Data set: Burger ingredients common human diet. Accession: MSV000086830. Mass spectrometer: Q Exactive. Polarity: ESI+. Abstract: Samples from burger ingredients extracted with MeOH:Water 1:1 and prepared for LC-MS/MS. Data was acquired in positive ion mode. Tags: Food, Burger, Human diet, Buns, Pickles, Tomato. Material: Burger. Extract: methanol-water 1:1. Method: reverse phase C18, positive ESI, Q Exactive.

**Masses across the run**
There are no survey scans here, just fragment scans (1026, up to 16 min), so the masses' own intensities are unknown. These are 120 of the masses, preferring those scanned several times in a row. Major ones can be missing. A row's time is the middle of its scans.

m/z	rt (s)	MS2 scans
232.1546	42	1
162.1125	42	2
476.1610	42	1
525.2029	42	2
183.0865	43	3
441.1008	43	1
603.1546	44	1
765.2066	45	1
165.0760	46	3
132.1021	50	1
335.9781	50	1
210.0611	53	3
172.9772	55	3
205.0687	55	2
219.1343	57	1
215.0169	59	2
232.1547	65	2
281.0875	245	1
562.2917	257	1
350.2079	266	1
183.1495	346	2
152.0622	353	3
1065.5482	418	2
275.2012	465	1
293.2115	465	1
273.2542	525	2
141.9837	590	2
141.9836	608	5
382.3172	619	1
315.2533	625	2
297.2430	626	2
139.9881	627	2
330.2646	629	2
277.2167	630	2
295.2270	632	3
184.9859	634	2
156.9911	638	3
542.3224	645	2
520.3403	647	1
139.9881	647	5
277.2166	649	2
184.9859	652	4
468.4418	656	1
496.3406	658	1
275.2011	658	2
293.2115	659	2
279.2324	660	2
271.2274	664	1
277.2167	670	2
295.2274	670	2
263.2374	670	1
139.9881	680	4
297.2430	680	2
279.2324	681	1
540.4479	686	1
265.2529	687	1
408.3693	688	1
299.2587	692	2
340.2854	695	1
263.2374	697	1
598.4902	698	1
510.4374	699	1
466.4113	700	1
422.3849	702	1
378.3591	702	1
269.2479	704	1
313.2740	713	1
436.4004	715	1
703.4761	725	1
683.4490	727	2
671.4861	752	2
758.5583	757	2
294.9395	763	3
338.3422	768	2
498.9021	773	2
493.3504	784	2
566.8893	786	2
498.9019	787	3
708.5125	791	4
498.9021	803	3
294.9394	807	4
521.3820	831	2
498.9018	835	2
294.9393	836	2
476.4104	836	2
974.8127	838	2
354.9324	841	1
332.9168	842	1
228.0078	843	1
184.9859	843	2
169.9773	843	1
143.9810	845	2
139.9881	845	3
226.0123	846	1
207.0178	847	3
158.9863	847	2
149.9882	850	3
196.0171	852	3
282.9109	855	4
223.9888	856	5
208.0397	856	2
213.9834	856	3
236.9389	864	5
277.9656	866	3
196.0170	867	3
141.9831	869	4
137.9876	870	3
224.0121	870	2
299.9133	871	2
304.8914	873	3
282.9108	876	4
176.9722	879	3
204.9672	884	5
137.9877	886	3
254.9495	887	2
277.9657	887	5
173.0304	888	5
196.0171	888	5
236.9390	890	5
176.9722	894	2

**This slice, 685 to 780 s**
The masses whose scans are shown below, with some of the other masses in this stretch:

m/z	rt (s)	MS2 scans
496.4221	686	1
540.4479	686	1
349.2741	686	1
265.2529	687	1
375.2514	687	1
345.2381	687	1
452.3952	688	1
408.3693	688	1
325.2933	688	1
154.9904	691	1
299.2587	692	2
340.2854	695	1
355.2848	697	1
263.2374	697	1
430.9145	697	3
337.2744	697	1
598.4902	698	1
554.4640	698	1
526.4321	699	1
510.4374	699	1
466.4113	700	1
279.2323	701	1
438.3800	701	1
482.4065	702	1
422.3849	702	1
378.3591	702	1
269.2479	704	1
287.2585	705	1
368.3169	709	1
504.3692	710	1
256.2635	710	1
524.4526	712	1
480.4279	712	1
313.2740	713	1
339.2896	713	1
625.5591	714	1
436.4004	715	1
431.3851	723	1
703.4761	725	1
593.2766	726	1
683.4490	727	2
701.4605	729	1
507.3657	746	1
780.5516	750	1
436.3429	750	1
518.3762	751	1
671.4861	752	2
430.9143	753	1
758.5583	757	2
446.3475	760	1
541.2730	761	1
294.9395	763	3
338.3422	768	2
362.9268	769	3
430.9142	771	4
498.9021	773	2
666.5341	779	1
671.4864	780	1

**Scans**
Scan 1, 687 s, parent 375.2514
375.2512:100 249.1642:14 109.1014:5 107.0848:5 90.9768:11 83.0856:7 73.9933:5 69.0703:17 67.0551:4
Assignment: A weak lead: MG 18:3, C21H36O4, [M+Na]+. This ion alone may not settle the call. (p = 0.55).
Peaks: 67.0551: C5H7+; 69.0703: C5H9+; 83.0856: C6H11+; 107.0848: C8H11+; 109.1014: C8H13+; 375.2512: C21H36NaO4+ precursor

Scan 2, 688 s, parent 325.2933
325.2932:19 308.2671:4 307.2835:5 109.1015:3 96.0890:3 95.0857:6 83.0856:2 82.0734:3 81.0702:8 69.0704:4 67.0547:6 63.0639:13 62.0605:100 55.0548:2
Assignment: A weak lead: NAE 18:2, C20H37NO2, [M+H]+. What was isolated is the M+1 isotope of that ion. (p = 0.64)

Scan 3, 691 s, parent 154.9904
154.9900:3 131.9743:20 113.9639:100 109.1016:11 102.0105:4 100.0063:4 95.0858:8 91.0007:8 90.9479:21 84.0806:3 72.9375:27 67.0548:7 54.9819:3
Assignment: Likely inorganic or metal-containing ion. (p = 0.80)

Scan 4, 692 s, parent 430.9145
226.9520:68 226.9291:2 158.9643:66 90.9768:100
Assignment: Likely salt cluster ion. (p = 0.84)

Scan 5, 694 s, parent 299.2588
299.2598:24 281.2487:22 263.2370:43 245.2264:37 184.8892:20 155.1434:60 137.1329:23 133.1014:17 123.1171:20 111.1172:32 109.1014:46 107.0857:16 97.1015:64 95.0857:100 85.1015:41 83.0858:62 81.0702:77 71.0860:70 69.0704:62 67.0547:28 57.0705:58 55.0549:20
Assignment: Ion formula C18H35O3+; adduct and structure open. (p = 1.00). Likely class: Fatty Acyls.
Peaks: 55.0549: C4H7+; 57.0705: C4H9+; 67.0547: C5H7+; 69.0704: C5H9+; 71.0860: C5H11+; 81.0702: C6H9+; 83.0858: C6H11+; 85.1015: C6H13+; 95.0857: C7H11+; 97.1015: C7H13+; 107.0857: C8H11+; 109.1014: C8H13+; 111.1172: C8H15+; 123.1171: C9H15+; 133.1014: C10H13+; 137.1329: C10H17+; 155.1434: C10H19O+; 245.2264: C18H29+ loss of 3 H2O; 263.2370: C18H31O+ loss of 2 H2O; 281.2487: C18H33O2+ loss of H2O; 299.2598: C18H35O3+ precursor

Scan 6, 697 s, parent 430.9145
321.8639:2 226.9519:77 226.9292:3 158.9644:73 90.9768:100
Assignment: Likely salt cluster ion. (p = 0.84)

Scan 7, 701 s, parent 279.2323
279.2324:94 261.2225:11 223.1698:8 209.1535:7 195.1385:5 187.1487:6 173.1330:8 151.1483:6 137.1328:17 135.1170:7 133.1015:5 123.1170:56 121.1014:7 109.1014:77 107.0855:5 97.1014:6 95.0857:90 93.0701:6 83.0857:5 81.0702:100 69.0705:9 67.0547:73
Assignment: Ion formula C18H31O2+; adduct and structure open. (p = 1.00). Likely class: Fatty Acyls.
Peaks: 67.0547: C5H7+; 69.0705: C5H9+; 81.0702: C6H9+; 83.0857: C6H11+; 93.0701: C7H9+; 95.0857: C7H11+; 97.1014: C7H13+; 107.0855: C8H11+; 109.1014: C8H13+; 121.1014: C9H13+; 123.1170: C9H15+; 133.1015: C10H13+; 135.1170: C10H15+; 137.1328: C10H17+; 151.1483: C11H19+; 195.1385: C12H19O2+ loss of C6H12; 209.1535: C13H21O2+ loss of C5H10; 223.1698: C14H23O2+ loss of C4H8; 261.2225: C18H29O+ loss of H2O; 279.2324: C18H31O2+ precursor

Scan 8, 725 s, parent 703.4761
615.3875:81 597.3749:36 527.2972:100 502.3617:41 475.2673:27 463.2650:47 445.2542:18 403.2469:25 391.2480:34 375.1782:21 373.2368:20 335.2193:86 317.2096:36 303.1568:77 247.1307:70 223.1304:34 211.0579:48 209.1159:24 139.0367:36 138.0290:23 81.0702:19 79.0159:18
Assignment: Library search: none. No confident formula.

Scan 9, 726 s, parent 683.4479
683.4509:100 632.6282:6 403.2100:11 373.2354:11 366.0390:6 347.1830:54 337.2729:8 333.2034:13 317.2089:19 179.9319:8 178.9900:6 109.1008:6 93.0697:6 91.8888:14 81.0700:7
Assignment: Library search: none. No confident formula.

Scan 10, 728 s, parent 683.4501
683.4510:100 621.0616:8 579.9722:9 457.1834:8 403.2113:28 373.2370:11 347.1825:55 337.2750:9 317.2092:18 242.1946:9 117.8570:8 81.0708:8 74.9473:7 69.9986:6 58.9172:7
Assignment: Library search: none. Ranked ion formulas (unconfirmed): C39H64NaO8+, score 0.09.

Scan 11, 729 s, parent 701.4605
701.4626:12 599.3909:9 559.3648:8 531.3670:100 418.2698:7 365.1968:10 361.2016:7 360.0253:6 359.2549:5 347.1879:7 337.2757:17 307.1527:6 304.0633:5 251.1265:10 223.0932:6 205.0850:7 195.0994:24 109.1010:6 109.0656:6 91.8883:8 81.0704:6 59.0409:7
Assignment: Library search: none. No confident formula.

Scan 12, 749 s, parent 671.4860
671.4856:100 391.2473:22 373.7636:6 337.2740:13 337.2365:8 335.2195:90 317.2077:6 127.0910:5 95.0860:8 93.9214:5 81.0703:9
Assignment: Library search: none. Ranked ion formulas (unconfirmed): C39H68NaO7+, score 0.27.

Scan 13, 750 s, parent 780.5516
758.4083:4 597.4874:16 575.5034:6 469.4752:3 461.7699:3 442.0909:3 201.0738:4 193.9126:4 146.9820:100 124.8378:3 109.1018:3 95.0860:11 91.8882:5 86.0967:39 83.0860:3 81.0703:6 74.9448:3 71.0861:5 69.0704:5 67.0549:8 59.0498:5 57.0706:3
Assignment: Likely formula C42H80NO8P ([M+Na]+, ion C42H80NNaO8P+). (p = 0.76). Likely class: Glycerophospholipids.
Peaks: 59.0498: C3H7O+; 67.0549: C5H7+; 69.0704: C5H9+; 71.0861: C5H11+; 81.0703: C6H9+; 86.0967: C5H12N+; 95.0860: C7H11+; 146.9820: C2H5NaO4P+

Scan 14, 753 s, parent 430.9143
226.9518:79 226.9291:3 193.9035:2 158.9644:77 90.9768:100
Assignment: Likely salt cluster ion. (p = 0.84)

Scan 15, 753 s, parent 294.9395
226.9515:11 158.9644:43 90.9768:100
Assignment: Likely salt cluster ion. (p = 0.80)

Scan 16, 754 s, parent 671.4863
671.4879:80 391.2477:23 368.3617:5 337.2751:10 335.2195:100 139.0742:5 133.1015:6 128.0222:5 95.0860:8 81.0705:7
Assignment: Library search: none. No confident formula.

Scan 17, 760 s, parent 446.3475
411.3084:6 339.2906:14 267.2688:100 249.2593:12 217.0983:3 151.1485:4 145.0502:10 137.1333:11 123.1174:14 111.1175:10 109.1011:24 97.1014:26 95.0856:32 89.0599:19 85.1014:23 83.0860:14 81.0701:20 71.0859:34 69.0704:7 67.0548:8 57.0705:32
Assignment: Likely formula C24H44O6 ([M+NH4]+, ion C24H48NO6+). (p = 1.00). Likely class: Carboxylic acids and derivatives.
Peaks: 57.0705: C4H9+; 67.0548: C5H7+; 69.0704: C5H9+; 71.0859: C5H11+; 81.0701: C6H9+; 83.0860: C6H11+; 85.1014: C6H13+; 95.0856: C7H11+; 97.1014: C7H13+; 109.1011: C8H13+; 111.1175: C8H15+; 123.1174: C9H15+; 137.1333: C10H17+; 145.0502: C6H9O4+; 151.1485: C11H19+; 267.2688: C18H35O+; 339.2906: C21H39O3+
Candidates for C24H44O6 [M+NH4]+, with the chance of each: Stearolac, CCCCCCCCCCCCCCCCCC(=O)OC(C)C(=O)OC(C)C(=O)O, p=0.48; 2-[2-(16-methylheptadecanoyloxy)propanoyloxy]propanoic acid, CC(C)CCCCCCCCCCCCCCC(=O)OC(C)C(=O)OC(C)C(=O)O, p=0.18; 2-(2-hydroxypropanoyloxy)propanoyl octadecanoate, CCCCCCCCCCCCCCCCCC(=O)OC(=O)C(C)OC(=O)C(C)O, p=0.06; 2-(2-hydroxypropanoyloxy)-2-methyl-3-oxoicosanoic acid, CCCCCCCCCCCCCCCCCC(=O)C(C)(OC(=O)C(C)O)C(=O)O, p=0.04; none of these, p=0.24

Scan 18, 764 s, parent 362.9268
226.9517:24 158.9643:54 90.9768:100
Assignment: Likely salt cluster ion. (p = 0.80)

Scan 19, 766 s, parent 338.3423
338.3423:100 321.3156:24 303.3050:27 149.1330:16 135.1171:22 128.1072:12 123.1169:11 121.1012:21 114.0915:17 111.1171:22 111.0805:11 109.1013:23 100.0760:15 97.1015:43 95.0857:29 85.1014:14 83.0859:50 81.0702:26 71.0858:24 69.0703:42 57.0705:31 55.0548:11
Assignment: [M+H]+ of FA 22:1 amide, C22H43NO; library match, given at the level the spectrum supports. Belongs to fatty acid amide.
Peaks: 55.0548: C4H7+; 57.0705: C4H9+; 69.0703: C5H9+; 71.0858: C5H11+; 81.0702: C6H9+; 83.0859: C6H11+; 85.1014: C6H13+; 95.0857: C7H11+; 97.1015: C7H13+; 100.0760: C5H10NO+; 109.1013: C8H13+; 111.0805: C7H11O+; 111.1171: C8H15+; 114.0915: C6H12NO+; 121.1012: C9H13+; 123.1169: C9H15+; 128.1072: C7H14NO+; 135.1171: C10H15+; 149.1330: C11H17+; 303.3050: C22H39+ loss of H2O + NH3; 321.3156: C22H41O+ loss of NH3; 338.3423: C22H44NO+ precursor

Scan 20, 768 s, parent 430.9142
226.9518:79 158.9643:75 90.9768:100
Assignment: Likely salt cluster ion. (p = 0.84)

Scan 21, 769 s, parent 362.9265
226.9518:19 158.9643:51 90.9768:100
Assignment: Likely salt cluster ion. (p = 0.80)

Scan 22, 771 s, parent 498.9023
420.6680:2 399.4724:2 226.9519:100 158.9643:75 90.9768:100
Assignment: Likely salt cluster ion. (p = 0.96)

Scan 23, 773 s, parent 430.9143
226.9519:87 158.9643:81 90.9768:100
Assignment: Likely salt cluster ion. (p = 0.84)

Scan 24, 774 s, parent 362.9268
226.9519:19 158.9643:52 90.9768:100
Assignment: Likely salt cluster ion. (p = 0.80)

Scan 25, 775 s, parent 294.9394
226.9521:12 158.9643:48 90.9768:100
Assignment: Likely salt cluster ion. (p = 0.80)

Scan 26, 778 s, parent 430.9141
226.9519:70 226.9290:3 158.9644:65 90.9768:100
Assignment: Likely salt cluster ion. (p = 0.84)

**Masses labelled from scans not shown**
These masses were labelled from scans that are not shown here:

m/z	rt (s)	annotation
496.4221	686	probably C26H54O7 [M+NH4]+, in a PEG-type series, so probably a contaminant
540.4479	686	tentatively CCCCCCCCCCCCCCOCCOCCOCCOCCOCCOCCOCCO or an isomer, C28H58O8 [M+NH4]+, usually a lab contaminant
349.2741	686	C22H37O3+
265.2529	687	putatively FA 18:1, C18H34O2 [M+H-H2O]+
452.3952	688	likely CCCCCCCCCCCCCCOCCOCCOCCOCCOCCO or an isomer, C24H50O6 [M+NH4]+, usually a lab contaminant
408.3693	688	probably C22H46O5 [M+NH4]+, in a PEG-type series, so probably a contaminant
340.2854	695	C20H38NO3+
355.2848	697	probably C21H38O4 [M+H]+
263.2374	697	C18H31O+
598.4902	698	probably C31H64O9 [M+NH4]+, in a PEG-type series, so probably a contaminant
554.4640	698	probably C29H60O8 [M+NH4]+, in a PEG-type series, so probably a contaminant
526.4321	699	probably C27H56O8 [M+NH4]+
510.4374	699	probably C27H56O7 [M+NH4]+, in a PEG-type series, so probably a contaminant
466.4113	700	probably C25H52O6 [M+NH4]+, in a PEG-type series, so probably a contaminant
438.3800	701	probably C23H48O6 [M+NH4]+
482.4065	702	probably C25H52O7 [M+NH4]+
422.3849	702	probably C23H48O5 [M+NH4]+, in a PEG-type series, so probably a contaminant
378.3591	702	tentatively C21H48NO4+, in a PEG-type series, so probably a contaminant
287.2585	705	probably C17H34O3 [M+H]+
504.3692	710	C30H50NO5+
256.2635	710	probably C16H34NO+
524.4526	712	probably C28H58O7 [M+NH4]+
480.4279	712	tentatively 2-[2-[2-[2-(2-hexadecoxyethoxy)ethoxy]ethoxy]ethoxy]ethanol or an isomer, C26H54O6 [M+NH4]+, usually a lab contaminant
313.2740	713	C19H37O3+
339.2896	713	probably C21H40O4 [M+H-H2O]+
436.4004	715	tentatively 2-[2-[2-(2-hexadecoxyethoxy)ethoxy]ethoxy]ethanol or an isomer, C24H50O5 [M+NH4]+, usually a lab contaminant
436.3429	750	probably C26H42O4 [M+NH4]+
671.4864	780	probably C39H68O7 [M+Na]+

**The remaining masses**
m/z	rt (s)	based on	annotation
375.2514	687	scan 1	tentatively MG 18:3, C21H36O4 [M+Na]+
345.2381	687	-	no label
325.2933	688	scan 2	perhaps an isotope peak of C20H38NO2+
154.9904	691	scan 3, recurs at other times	probably an inorganic or metal-containing ion (perhaps background, or a peak's tail)
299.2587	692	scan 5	C18H35O3+
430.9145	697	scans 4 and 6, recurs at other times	probably a salt cluster ion (perhaps background, or a peak's tail)
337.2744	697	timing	probably [M+H-H2O]+ of the molecule that gives 355.2848 (C21H38O4)
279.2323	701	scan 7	C18H31O2+
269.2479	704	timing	probably [M+H-H2O]+ of the molecule that gives 287.2585 (C17H34O3)
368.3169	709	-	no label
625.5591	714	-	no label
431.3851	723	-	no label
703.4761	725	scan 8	no label
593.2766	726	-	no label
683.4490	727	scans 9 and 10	no label
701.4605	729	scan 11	no label
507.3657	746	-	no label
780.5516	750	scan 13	probably C42H80NO8P [M+Na]+
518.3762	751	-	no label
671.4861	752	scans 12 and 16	no label
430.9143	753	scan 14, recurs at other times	probably a salt cluster ion (perhaps background, or a peak's tail)
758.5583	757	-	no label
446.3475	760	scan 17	probably C24H44O6 [M+NH4]+
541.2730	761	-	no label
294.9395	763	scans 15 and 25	probably a salt cluster ion
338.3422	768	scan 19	putatively FA 22:1 amide, C22H43NO [M+H]+, usually a lab contaminant
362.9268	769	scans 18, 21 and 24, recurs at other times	probably a salt cluster ion (perhaps background, or a peak's tail)
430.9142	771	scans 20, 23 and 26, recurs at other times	probably a salt cluster ion (perhaps background, or a peak's tail)
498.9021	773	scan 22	probably a salt cluster ion
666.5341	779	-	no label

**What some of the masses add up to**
- At 697 s, 2 masses probably come from one molecule, C21H38O4: 355.2848 [M+H]+ and 337.2744 [M+H-H2O]+.
- At 705 s, 2 masses probably come from one molecule, C17H34O3: 287.2585 [M+H]+ and 269.2479 [M+H-H2O]+.